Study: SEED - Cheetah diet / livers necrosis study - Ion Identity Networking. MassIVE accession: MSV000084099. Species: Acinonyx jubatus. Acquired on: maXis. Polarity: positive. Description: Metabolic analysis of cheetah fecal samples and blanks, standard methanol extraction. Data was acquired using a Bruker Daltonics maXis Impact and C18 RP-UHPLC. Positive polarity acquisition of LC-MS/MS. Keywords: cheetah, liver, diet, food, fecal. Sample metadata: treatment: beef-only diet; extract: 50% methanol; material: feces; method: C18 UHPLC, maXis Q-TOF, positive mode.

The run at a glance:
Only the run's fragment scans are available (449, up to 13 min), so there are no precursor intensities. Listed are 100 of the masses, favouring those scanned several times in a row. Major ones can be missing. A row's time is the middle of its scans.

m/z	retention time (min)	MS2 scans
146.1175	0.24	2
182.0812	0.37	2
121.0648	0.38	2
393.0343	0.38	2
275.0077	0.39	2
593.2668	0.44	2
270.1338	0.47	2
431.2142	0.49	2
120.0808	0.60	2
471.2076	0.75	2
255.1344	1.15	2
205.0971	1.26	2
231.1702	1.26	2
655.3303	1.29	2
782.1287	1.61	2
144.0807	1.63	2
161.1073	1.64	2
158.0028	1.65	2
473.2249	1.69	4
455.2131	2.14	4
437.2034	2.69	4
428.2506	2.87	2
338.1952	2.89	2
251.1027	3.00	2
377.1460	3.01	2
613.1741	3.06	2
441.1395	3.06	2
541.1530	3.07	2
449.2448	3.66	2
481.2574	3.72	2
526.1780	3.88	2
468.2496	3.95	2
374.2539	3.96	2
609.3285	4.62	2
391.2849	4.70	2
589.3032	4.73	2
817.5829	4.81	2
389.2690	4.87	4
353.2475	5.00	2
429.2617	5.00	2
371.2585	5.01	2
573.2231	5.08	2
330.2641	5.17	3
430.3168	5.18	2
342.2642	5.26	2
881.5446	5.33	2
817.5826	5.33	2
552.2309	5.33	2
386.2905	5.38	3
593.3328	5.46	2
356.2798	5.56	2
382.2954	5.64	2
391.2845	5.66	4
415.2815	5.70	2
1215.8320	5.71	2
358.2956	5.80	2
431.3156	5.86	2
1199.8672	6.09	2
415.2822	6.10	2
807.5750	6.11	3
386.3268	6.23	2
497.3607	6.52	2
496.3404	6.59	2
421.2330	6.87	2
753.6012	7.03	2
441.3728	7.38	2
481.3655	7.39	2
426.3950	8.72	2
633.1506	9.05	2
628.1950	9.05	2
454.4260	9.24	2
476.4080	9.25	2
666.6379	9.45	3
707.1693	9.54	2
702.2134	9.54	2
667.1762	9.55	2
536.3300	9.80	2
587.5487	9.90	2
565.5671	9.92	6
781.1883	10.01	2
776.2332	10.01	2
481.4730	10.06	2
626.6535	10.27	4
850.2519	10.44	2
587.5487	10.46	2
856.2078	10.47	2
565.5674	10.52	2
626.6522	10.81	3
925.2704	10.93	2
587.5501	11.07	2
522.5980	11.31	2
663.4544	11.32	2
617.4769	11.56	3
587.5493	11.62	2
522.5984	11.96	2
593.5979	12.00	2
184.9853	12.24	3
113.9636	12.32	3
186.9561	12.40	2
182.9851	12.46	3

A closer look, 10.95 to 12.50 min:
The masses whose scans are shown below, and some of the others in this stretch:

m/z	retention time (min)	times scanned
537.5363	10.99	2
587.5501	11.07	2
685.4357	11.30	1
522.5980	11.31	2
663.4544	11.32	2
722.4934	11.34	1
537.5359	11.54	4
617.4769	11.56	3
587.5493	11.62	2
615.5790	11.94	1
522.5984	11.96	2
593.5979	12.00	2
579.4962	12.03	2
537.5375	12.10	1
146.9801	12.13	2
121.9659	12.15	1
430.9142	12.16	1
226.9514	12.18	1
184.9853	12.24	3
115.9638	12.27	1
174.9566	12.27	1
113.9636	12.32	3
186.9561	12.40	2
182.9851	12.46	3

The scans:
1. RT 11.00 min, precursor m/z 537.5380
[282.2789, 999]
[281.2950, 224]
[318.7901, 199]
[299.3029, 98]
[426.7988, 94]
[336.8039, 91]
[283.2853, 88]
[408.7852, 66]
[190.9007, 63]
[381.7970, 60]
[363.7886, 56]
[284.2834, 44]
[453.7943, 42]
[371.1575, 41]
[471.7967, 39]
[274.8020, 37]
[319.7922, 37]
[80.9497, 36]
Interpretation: [M+H]+ of C34H68N2O2; a weak lead is N-[2-(hexadecanoylamino)ethyl]hexadecanamide, CCCCCCCCCCCCCCCC(=O)NCCNC(=O)CCCCCCCCCCCCCCC or something close to it. A better scan would help confirm this.

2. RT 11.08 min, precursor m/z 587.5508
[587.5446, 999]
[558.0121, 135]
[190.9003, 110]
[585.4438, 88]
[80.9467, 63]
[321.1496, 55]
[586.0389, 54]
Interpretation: Likely inorganic or metal-containing ion. A better scan would help confirm this.

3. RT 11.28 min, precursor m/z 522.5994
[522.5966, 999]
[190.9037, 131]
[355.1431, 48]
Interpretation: Ion formula probably C36H76N+. A better scan would help confirm this.

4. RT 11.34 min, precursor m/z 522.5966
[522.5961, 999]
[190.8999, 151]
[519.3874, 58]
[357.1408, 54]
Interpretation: Ion formula probably C36H76N+.

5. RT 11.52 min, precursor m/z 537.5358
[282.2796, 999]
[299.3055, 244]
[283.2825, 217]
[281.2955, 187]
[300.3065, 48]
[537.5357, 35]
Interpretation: Fragments: 299.3055 C18H39N2O+, 282.2796 C18H36NO+, 281.2955 C18H37N2+. [M+H]+ of C34H68N2O2; a weak lead is N-[2-(hexadecanoylamino)ethyl]hexadecanamide, CCCCCCCCCCCCCCCC(=O)NCCNC(=O)CCCCCCCCCCCCCCC or something close to it. Likely class: Fatty Acyls.

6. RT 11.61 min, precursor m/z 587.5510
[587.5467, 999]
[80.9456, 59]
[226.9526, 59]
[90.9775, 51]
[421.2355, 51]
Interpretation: Likely inorganic or metal-containing ion.

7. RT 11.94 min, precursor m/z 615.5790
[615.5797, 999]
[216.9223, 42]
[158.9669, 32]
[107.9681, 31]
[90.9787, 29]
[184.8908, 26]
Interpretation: Likely inorganic or metal-containing ion.

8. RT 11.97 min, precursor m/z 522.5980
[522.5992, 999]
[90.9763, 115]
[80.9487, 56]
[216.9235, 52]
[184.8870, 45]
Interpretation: Likely inorganic or metal-containing ion.

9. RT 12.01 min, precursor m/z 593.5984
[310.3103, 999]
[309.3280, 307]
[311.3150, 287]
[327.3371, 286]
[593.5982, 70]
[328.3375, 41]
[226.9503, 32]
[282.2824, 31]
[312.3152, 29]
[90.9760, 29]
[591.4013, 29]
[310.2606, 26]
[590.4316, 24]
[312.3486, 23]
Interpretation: Ion formula probably C38H77N2O2+. This spectrum alone may not be enough to confirm it.
Structure candidates for C38H76N2O2 [M+H]+, most likely first: CCCCCCCCCCCCCCCCCC(=O)NCCNC(=O)CCCCCCCCCCCCCCCCC (52%) | N-(2-aminoethyl)-N-octadecanoyloctadecanamide, CCCCCCCCCCCCCCCCCC(=O)N(CCN)C(=O)CCCCCCCCCCCCCCCCC (3%) | other (45%)

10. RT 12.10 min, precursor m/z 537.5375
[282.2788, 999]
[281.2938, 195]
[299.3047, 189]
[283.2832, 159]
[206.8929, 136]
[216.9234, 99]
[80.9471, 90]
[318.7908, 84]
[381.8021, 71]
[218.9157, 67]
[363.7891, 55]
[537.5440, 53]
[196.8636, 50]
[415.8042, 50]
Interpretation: [M+H]+ of C34H68N2O2; a weak lead is N-[2-(hexadecanoylamino)ethyl]hexadecanamide, CCCCCCCCCCCCCCCC(=O)NCCNC(=O)CCCCCCCCCCCCCCC or something close to it. A better scan would help confirm this.

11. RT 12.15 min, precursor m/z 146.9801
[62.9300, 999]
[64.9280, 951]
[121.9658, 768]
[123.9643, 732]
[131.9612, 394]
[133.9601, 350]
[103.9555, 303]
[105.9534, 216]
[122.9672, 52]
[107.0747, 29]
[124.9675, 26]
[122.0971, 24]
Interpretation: Likely inorganic or metal-containing ion.

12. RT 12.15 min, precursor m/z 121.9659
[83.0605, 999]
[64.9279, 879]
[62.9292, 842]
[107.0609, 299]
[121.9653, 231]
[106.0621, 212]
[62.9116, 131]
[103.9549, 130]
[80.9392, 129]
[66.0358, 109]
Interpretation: Likely inorganic or metal-containing ion.

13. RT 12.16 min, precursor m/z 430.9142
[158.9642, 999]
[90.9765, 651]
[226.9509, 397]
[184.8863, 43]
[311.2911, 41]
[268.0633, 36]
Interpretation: Likely salt cluster ion.

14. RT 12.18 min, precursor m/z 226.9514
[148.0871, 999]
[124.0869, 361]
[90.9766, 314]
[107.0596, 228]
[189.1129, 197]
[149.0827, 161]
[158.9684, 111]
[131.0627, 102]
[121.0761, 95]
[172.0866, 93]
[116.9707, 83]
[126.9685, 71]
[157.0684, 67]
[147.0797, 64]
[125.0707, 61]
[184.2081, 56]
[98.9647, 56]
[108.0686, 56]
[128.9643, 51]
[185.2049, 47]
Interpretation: Likely salt cluster ion. A better scan would help confirm this.

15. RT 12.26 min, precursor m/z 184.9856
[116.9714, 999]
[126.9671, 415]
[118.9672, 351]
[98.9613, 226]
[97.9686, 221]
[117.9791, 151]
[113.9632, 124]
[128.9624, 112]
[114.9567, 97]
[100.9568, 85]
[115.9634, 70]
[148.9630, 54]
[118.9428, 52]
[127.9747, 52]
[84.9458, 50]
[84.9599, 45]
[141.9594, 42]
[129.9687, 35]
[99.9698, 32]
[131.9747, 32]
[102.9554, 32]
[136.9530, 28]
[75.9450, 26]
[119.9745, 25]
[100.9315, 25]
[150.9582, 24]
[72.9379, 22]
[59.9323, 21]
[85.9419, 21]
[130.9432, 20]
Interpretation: Likely inorganic or metal-containing ion.

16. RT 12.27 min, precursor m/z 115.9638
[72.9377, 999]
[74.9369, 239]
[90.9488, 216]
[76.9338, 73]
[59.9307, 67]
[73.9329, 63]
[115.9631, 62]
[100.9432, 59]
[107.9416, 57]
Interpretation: Likely inorganic or metal-containing ion.

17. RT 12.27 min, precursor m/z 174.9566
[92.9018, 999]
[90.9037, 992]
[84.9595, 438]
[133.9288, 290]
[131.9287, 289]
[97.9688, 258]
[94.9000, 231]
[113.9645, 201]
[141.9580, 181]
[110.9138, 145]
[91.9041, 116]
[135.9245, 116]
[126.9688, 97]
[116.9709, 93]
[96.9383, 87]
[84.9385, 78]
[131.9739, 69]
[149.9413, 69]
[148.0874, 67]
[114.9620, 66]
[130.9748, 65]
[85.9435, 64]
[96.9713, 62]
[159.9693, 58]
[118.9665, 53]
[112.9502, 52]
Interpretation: Likely inorganic or metal-containing ion.

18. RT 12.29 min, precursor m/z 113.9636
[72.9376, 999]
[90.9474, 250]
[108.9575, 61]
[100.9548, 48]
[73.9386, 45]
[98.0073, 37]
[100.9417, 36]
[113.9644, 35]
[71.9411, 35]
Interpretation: Likely inorganic or metal-containing ion.

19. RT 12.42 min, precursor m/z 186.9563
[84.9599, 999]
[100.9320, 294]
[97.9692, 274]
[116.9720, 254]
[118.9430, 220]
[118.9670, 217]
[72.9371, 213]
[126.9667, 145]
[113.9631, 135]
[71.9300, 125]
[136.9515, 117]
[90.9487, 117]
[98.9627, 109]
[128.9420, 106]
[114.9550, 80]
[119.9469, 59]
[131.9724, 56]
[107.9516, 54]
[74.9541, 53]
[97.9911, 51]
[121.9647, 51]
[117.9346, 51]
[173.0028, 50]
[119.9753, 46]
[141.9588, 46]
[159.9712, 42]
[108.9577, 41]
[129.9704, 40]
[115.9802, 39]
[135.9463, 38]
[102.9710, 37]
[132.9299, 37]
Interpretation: Likely inorganic or metal-containing ion.

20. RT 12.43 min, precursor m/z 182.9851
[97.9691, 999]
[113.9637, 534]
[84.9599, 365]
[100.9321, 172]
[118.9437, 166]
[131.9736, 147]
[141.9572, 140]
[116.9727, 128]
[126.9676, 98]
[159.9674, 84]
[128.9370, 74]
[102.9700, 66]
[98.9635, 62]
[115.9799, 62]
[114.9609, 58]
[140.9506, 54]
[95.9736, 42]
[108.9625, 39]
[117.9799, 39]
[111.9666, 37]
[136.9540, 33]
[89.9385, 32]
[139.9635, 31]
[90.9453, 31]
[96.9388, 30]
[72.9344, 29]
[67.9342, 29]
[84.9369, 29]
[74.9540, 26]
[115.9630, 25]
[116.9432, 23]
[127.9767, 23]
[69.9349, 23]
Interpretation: Likely inorganic or metal-containing ion.

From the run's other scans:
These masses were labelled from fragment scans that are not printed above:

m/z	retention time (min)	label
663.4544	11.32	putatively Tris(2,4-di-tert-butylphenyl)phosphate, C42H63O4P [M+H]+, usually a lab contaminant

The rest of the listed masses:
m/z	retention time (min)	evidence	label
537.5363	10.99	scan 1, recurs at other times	tentatively N-[2-(hexadecanoylamino)ethyl]hexadecanamide or an isomer, C34H68N2O2 [M+H]+, usually a lab contaminant (perhaps background, or a peak's tail)
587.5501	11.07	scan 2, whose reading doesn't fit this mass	unlabelled
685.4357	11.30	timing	probably [M+Na]+ of the molecule that gives 663.4544 (putatively Tris(2,4-di-tert-butylphenyl)phosphate), usually a lab contaminant
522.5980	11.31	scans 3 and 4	tentatively C36H76N+
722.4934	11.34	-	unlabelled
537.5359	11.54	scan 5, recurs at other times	tentatively N-[2-(hexadecanoylamino)ethyl]hexadecanamide or an isomer, C34H68N2O2 [M+H]+, usually a lab contaminant (perhaps background, or a peak's tail)
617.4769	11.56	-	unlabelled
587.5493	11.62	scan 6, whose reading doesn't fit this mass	unlabelled
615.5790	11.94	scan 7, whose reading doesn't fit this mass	unlabelled
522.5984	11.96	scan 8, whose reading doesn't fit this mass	unlabelled
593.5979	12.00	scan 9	tentatively C38H77N2O2+
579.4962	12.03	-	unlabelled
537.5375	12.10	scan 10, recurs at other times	tentatively N-[2-(hexadecanoylamino)ethyl]hexadecanamide or an isomer, C34H68N2O2 [M+H]+, usually a lab contaminant (perhaps background, or a peak's tail)
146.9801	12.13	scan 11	probably an inorganic or metal-containing ion
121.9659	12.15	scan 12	probably an inorganic or metal-containing ion
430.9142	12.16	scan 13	probably a salt cluster ion
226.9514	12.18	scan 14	probably a salt cluster ion
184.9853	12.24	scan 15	probably an inorganic or metal-containing ion
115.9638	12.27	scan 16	probably an inorganic or metal-containing ion
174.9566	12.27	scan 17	probably an inorganic or metal-containing ion
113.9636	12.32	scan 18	probably an inorganic or metal-containing ion
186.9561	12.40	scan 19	probably an inorganic or metal-containing ion
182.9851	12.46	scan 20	probably an inorganic or metal-containing ion

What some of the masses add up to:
- At 11.32 min, 2 masses probably come from one molecule, putatively Tris(2,4-di-tert-butylphenyl)phosphate (C42H63O4P), usually a lab contaminant: 663.4544 [M+H]+ and 685.4357 [M+Na]+.